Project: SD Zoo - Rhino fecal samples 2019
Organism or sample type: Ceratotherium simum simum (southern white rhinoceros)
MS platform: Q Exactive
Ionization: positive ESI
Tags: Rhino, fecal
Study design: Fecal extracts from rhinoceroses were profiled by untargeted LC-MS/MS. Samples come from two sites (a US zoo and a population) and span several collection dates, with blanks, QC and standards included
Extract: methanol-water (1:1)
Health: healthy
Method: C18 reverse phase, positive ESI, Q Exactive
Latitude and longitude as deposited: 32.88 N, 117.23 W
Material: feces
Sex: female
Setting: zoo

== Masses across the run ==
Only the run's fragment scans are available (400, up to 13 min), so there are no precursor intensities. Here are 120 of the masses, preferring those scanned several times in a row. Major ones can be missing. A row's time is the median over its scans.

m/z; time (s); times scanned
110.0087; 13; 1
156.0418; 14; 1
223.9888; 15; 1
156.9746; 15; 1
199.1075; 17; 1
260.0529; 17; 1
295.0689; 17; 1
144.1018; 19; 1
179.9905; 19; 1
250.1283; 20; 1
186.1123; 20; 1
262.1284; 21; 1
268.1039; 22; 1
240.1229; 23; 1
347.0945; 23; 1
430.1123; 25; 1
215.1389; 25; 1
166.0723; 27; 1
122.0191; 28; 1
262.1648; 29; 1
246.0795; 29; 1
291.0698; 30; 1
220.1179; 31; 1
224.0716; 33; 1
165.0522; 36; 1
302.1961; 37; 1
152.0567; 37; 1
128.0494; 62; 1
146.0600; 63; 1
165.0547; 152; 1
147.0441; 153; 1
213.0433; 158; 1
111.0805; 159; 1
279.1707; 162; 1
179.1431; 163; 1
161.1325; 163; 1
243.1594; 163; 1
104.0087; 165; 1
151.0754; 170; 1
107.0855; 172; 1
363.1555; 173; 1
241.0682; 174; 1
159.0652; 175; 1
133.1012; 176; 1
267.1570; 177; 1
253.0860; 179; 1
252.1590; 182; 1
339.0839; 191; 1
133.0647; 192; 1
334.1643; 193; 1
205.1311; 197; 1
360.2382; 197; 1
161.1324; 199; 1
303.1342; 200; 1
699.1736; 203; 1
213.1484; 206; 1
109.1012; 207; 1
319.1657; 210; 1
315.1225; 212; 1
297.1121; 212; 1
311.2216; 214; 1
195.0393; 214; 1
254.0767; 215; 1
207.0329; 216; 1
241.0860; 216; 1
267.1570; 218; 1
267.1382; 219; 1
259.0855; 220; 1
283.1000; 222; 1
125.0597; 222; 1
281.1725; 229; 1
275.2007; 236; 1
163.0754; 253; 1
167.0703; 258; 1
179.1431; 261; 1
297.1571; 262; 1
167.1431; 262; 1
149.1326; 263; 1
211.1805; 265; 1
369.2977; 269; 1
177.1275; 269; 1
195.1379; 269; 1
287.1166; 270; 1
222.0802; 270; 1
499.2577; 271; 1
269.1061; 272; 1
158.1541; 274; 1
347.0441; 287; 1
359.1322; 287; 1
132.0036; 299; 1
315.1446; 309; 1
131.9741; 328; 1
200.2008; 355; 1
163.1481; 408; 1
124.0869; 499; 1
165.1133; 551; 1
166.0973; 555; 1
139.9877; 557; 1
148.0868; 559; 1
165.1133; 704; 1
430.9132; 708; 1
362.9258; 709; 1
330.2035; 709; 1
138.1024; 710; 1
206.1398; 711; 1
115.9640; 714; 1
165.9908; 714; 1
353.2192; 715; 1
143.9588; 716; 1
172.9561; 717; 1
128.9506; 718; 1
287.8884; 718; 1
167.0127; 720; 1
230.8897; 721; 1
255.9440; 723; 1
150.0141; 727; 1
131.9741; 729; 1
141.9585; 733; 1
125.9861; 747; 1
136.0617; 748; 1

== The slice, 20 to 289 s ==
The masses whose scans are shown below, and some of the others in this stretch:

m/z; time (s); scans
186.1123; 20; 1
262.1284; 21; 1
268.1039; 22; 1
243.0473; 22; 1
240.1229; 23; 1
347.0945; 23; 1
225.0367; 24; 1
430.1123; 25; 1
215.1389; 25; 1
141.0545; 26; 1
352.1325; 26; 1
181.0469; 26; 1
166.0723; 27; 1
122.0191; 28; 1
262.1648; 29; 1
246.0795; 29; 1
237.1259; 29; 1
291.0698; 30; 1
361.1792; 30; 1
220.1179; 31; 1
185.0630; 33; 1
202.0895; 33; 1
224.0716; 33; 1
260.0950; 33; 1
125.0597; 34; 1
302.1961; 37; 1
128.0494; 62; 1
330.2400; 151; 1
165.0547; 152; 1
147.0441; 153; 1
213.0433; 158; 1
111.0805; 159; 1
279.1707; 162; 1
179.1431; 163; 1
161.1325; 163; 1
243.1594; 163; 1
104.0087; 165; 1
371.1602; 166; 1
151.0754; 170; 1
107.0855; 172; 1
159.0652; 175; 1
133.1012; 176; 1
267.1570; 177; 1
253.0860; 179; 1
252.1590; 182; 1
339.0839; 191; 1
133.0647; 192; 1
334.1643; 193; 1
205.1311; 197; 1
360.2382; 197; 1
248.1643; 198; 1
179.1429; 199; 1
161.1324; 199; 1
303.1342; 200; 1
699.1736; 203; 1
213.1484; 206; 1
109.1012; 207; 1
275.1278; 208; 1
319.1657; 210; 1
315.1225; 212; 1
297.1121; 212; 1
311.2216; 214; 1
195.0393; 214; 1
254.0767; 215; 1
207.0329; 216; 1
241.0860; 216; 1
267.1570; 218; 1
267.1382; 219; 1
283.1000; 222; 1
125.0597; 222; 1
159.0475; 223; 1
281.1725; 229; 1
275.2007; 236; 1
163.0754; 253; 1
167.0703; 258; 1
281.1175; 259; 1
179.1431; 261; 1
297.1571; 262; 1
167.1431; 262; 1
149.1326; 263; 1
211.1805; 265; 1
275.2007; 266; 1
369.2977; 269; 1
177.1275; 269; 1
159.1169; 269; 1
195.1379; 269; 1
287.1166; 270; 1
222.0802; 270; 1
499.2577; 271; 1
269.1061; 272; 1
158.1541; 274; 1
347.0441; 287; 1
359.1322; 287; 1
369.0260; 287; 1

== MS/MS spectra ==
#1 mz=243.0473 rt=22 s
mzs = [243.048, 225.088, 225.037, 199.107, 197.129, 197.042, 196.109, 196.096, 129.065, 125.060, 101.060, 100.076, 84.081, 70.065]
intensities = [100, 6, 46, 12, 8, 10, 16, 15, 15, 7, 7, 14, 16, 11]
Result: Mass differences fit H2O to 225.037, CH2O2 to 197.042. By mass alone: 101.060 C5H9O2+.

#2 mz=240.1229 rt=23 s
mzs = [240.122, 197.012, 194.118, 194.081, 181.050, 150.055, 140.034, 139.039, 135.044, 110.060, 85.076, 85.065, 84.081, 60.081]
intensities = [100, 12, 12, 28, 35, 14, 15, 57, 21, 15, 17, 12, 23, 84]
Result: Fragment formulas: 194.081 C10H12NO3+, 181.050 C9H9O4+, 139.039 C7H7O3+, 60.081 C3H10N+. C12H18NO4+; most likely C12H17NO4 as [M+H]+. No structure assigned. (p = 0.82).
Chance of each structure:
  0.18 [1-carboxy-2-(3,4-dihydroxyphenyl)ethyl]-trimethylazanium, C[N+](C)(C)C(Cc1ccc(O)c(O)c1)C(=O)O as [M+H]+
  0.09 3-(3,4-dihydroxyphenyl)-2-(propylamino)propanoic acid, CCCNC(Cc1ccc(O)c(O)c1)C(=O)O as [M+H]+
  0.04 3-(3,4-dihydroxyphenyl)-2-(propan-2-ylamino)propanoic acid, CC(C)NC(Cc1ccc(O)c(O)c1)C(=O)O as [M+H]+
  0.69 something else

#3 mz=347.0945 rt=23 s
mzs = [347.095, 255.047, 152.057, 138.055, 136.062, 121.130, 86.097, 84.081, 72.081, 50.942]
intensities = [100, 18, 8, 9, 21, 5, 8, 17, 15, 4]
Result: Candidate ion formulas, none certain: C10H15N6O8+ 0.21. By mass alone: 138.055 C7H8NO2+, 136.062 C5H6N5+, 86.097 C5H12N+, 84.081 C5H10N+, 72.081 C4H10N+. Possible markers: 136.062 (protonated adenine), 86.097 (leucine or isoleucine immonium), 84.081 (lysine or pipecolate immonium).

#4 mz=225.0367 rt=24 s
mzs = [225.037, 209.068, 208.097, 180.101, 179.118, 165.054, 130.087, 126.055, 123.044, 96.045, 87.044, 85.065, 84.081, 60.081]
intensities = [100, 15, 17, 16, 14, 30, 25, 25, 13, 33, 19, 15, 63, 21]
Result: By mass alone: 123.044 C7H7O2+, 87.044 C4H7O2+, 85.065 C5H9O+.

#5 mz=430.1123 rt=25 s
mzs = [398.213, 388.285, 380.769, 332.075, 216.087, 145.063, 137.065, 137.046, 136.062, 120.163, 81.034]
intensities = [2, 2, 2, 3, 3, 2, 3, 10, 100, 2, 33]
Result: Peaks explained: 137.046 C5H5N4O+, 136.062 C5H6N5+, 81.034 C5H5O+. Ion formula probably C15H21N5O8P+. (p = 0.72).
Chance of each structure for C15H20N5O8P [M+H]+:
  0.14 CC(=O)CCC(=O)Nc1ncnc2c1ncn2C1CC(O)C(COP(=O)(O)O)O1 (in silico)
  0.86 something else

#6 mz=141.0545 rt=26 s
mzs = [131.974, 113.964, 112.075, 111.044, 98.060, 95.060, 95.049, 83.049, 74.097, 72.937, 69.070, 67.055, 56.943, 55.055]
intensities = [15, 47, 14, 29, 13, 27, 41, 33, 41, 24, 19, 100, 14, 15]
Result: Peaks explained: 111.044 C6H7O2+, 95.049 C6H7O+, 83.049 C5H7O+, 69.070 C5H9+, 67.055 C5H7+, 55.055 C4H7+. Composition C7H9O3+; not identified further. (p = 0.99)

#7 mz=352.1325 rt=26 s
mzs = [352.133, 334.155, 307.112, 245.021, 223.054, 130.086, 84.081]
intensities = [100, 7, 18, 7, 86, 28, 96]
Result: Ion formula probably C16H22N3O4S+. (p = 0.72)

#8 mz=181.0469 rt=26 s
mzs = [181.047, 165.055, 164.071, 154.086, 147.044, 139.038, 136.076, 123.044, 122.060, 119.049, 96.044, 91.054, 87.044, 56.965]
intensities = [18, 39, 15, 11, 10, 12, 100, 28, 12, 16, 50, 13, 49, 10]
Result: Ion formula probably C7H10NaO4+. This ion alone may not settle the call.

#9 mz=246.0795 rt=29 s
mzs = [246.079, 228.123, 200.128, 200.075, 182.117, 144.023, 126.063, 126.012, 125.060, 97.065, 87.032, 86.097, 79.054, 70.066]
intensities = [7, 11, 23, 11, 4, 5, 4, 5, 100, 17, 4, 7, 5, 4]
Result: Assigned product ions: 125.060 C7H9O2+, 97.065 C6H9O+. C10H16NO4S+; most likely C10H15NO4S as [M+H]+. No structure assigned. (p = 0.87)

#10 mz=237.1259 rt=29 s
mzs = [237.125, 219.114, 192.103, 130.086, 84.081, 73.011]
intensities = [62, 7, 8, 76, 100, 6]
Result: Candidate ion formulas, none certain: C9H21N2O3S+ 0.42. By mass alone: 130.086 C6H12NO2+, 84.081 C5H10N+. Possible markers: 84.081 (lysine or pipecolate immonium).

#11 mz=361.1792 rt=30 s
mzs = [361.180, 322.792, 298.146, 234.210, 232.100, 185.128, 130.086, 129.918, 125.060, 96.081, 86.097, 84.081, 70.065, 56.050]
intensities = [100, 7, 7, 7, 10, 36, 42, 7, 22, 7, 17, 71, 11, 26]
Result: Candidate ion formulas, none certain: C16H29N2O5S+ 0.75. Top candidate: [M+H]+ of C16H28N2O5S. By mass alone: 130.086 C6H12NO2+, 125.060 C7H9O2+, 86.097 C5H12N+, 84.081 C5H10N+, 56.050 C3H6N+. Possible markers: 86.097 (leucine or isoleucine immonium), 84.081 (lysine or pipecolate immonium).

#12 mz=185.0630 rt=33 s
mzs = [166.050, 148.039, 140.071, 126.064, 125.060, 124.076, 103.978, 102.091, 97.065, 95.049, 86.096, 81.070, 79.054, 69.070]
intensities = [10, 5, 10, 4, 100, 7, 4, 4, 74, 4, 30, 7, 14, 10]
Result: By mass alone: 125.060 C7H9O2+, 97.065 C6H9O+, 81.070 C6H9+, 79.054 C6H7+, 69.070 C5H9+.

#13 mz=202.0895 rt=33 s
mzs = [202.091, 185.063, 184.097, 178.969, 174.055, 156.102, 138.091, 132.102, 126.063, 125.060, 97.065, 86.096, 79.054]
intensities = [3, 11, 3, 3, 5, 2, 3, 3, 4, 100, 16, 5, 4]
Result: Composition C9H16NO2S+; not identified further. (p = 0.92)

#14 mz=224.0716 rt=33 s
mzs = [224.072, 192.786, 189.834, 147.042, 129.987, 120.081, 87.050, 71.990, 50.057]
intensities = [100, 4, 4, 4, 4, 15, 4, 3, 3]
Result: Composition C9H15NNaO2S+; not identified further. This ion alone may not settle the call. (p = 0.90)

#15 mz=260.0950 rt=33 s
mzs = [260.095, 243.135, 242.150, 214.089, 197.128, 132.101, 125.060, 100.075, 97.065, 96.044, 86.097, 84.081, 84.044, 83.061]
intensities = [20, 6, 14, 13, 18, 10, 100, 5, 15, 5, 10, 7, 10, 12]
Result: Assigned ions: 214.089 C10H16NO2S+, 132.101 C6H14NO2+, 125.060 C7H9O2+, 97.065 C6H9O+, 86.097 C5H12N+, 84.044 C4H6NO+. Ion formula probably C11H18NO4S+. (p = 0.57)

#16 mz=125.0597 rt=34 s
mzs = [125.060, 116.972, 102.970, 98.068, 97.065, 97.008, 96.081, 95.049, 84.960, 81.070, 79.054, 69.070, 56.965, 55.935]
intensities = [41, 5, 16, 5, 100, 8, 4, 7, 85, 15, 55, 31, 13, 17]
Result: Fragment formulas: 97.065 C6H9O+, 81.070 C6H9+, 79.054 C6H7+, 69.070 C5H9+. Composition C7H9O2+; not identified further. (p = 1.00). Class: Phenols.
Chance of each structure for C7H8O2 [M+H]+:
  0.16 Guaiacol, COc1ccccc1O
  0.05 4-Methylcatechol, Cc1ccc(O)c(O)c1
  0.04 Methylhydroquinone, Cc1cc(O)ccc1O
  0.04 4-Methoxyphenol, COc1ccc(O)cc1
  0.03 3-methylcatechol, Cc1cccc(O)c1O
  0.68 something else

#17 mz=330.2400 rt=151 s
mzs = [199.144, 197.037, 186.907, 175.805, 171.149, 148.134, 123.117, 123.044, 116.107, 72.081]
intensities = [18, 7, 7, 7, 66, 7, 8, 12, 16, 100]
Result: C16H32N3O4+; most likely C16H31N3O4 as [M+H]+. No structure assigned. (p = 0.96)

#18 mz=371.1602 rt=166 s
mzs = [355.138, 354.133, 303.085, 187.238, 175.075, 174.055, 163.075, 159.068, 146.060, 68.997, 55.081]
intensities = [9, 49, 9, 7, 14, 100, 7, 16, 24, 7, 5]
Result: Peaks explained: 354.133 C20H20NO5+, 175.075 C11H11O2+, 174.055 C10H8NO2+, 146.060 C9H8NO+. Composition C20H23N2O5+; not identified further. (p = 0.90)

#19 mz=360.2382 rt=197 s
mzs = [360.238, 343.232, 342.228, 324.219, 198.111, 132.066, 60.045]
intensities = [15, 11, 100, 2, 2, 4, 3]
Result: Fragment formulas: 342.228 C18H32NO5+, 132.066 C5H10NO3+. Ion formula probably C18H34NO6+. (p = 0.84)

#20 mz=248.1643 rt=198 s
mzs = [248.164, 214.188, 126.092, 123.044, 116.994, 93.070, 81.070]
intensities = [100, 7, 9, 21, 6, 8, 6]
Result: Peaks explained: 126.092 C7H12NO+, 123.044 C7H7O2+, 93.070 C7H9+, 81.070 C6H9+. Composition C15H22NO2+; not identified further. (p = 0.97).
Chance of each structure for C15H21NO2 [M+H]+:
  0.30 CCCN1CCCC2c3cc(O)ccc3OCC21
  0.70 something else

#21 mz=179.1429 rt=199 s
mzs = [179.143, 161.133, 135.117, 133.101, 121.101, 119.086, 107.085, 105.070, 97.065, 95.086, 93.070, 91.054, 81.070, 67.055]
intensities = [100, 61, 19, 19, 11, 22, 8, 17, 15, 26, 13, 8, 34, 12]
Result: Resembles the [M+H-2H2O]+ spectrum of 12-Hydroxy lauric acid (O=C(O)CCCCCCCCCCCO, m/z 181.1587); the precursor differs by -H2. Ion formula C12H19O+. The link is tentative.

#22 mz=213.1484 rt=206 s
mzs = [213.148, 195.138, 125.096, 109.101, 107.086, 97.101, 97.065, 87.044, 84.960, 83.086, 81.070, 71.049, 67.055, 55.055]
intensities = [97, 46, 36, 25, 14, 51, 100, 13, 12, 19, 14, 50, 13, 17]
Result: Fragment formulas: 195.138 C12H19O2+, 125.096 C8H13O+, 109.101 C8H13+, 97.101 C7H13+, 97.065 C6H9O+, 71.049 C4H7O+. Level 3: related to the [M+H-H2O]+ ion of 12-Hydroxy lauric acid, O=C(O)CCCCCCCCCCCO, with +O -H2 (+13.9793 Da). Ion formula C12H21O3+. The formula is firmer than the structure.

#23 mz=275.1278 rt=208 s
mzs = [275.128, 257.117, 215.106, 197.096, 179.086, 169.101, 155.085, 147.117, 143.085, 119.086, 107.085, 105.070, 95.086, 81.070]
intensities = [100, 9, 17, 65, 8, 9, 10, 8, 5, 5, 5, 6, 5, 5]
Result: Composition C16H19O4+; not identified further. (p = 0.98)

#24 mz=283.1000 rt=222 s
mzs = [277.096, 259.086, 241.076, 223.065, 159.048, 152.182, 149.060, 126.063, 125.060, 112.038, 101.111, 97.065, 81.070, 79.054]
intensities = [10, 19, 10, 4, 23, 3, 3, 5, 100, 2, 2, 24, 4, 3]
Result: Ion formula probably C14H19O4S+. (p = 0.70)

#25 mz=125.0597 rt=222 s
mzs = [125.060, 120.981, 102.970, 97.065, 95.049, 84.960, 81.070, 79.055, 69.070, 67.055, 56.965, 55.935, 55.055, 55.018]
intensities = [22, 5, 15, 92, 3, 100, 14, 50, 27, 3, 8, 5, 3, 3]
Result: Fragments: 97.065 C6H9O+, 81.070 C6H9+, 79.055 C6H7+, 69.070 C5H9+. Composition C7H9O2+; not identified further. (p = 0.94)

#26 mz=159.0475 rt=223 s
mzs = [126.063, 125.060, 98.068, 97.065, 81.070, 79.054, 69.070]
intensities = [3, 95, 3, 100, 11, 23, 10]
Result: C7H11O2S+; most likely C7H10O2S as [M+H]+. No structure assigned. (p = 0.99).
Chance of each structure for C7H10O2S [M+H]+:
  0.07 O=C1CCCC(C(=O)S)C1 (in silico)
  0.05 2-methyl-5-sulfanylcyclohexane-1,4-dione, CC1CC(=O)C(S)CC1=O
  0.03 2,4-dimethyl-3-oxopent-4-enethioic S-acid, C=C(C)C(=O)C(C)C(=O)S
  0.85 something else

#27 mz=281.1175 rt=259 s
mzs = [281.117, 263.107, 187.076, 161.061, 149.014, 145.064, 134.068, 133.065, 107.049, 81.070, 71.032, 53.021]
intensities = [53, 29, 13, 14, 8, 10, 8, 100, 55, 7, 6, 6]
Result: Assigned ions: 133.065 C9H9O+, 107.049 C7H7O+. Composition C18H17O3+; not identified further. (p = 1.00)

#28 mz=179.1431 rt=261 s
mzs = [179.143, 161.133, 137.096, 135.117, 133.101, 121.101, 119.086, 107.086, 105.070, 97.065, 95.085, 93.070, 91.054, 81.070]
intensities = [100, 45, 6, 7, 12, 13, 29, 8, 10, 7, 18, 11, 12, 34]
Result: Composition C12H19O+; not identified further. (p = 1.00)

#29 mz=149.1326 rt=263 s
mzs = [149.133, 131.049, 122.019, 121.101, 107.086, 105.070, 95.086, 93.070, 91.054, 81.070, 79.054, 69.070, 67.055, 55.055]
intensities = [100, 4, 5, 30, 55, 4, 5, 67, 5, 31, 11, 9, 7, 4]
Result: Composition C11H17+; not identified further. (p = 1.00)

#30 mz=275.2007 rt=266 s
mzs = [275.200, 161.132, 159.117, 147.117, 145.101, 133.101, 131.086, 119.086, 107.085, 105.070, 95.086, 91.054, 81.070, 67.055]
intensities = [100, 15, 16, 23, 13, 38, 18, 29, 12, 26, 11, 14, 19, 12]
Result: Fragments: 133.101 C10H13+, 119.086 C9H11+. Composition C18H27O2+; not identified further. (p = 1.00)

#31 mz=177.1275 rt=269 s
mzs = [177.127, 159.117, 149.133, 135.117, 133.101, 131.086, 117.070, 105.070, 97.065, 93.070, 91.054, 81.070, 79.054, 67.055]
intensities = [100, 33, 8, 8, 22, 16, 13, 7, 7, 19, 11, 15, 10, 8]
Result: Composition C12H17O+; not identified further. (p = 1.00)

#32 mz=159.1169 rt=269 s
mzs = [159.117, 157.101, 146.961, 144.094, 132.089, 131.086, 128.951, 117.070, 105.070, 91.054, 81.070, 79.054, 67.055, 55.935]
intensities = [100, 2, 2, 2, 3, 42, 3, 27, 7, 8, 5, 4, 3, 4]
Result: Composition C12H15+; not identified further. (p = 1.00)

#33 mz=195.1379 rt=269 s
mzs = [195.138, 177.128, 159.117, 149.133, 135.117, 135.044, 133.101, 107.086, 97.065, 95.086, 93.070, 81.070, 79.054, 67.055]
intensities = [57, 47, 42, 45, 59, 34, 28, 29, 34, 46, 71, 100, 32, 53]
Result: Composition C12H19O2+; not identified further. (p = 1.00)

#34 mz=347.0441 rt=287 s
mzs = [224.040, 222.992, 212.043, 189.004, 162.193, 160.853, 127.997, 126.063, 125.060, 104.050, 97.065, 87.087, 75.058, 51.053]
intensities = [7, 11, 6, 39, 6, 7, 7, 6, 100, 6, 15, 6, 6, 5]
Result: By mass alone: 125.060 C7H9O2+, 97.065 C6H9O+.

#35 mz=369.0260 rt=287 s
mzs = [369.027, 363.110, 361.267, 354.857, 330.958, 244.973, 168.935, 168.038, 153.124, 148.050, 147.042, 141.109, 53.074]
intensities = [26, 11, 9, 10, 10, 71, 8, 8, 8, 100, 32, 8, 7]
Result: Candidate ion formulas, none certain: C14H10N4NaO5S+ 0.10.

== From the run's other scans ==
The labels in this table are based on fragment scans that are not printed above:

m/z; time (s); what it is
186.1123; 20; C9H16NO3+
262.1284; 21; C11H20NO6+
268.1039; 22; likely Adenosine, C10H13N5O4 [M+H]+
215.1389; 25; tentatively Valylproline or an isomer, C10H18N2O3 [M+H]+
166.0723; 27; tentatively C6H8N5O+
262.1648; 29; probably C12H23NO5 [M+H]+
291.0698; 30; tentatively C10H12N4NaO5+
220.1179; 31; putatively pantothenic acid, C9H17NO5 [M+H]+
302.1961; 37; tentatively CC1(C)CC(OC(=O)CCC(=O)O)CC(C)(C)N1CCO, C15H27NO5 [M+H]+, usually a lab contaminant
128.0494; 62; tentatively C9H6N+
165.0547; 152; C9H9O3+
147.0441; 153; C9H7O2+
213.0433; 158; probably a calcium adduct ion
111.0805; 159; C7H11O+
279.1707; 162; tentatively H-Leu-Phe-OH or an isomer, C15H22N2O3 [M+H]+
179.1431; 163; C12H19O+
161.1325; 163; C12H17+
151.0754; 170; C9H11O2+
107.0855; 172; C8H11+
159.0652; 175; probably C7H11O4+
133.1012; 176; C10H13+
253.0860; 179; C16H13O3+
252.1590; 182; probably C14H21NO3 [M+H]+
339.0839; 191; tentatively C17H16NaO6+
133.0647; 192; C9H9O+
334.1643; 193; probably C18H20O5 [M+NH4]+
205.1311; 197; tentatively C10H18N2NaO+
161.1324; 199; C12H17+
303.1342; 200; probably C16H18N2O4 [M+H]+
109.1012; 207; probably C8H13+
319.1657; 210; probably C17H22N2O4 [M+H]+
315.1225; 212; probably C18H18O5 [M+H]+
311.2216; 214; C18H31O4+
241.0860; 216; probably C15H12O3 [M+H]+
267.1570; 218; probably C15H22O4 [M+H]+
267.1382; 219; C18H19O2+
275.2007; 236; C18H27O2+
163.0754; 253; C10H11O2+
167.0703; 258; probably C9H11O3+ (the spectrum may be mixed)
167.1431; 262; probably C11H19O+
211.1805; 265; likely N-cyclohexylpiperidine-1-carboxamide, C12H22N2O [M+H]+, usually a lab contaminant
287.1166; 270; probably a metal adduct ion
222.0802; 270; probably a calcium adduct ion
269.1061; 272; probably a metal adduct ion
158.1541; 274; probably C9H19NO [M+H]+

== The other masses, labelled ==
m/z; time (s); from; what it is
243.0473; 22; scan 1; unassigned
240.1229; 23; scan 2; probably C12H17NO4 [M+H]+
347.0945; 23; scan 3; unassigned
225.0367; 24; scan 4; unassigned
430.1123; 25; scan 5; tentatively C15H21N5O8P+
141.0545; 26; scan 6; C7H9O3+
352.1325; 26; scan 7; tentatively C16H22N3O4S+
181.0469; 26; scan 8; tentatively C7H10NaO4+
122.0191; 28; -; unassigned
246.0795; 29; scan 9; probably C10H15NO4S [M+H]+
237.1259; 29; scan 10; unassigned
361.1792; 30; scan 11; unassigned
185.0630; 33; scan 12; unassigned
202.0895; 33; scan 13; C9H16NO2S+
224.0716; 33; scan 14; probably C9H15NNaO2S+
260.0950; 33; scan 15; tentatively C11H18NO4S+
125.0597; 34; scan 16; C7H9O2+
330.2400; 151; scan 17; probably C16H31N3O4 [M+H]+
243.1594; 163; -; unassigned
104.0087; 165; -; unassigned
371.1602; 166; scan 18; C20H23N2O5+
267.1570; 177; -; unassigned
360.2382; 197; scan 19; tentatively C18H34NO6+
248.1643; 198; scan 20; C15H22NO2+
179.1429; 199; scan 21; C12H19O+
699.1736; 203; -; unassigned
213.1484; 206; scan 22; C12H21O3+
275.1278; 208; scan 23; C16H19O4+
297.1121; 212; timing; probably [M+H-H2O]+ of the molecule that gives 315.1225 (C18H18O5)
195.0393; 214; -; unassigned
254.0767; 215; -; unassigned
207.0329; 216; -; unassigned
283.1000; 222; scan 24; tentatively C14H19O4S+
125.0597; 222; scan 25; C7H9O2+
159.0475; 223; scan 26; probably C7H10O2S [M+H]+
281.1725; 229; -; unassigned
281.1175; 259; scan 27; C18H17O3+
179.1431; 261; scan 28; C12H19O+
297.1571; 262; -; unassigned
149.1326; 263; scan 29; C11H17+
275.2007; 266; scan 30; C18H27O2+
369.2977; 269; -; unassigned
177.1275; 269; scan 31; C12H17O+
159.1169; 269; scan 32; C12H15+
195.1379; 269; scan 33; C12H19O2+
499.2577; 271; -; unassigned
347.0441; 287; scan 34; unassigned
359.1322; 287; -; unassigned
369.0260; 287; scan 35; unassigned

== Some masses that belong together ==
- At 212 s, 2 masses probably come from one molecule, C18H18O5: 315.1225 [M+H]+ and 297.1121 [M+H-H2O]+.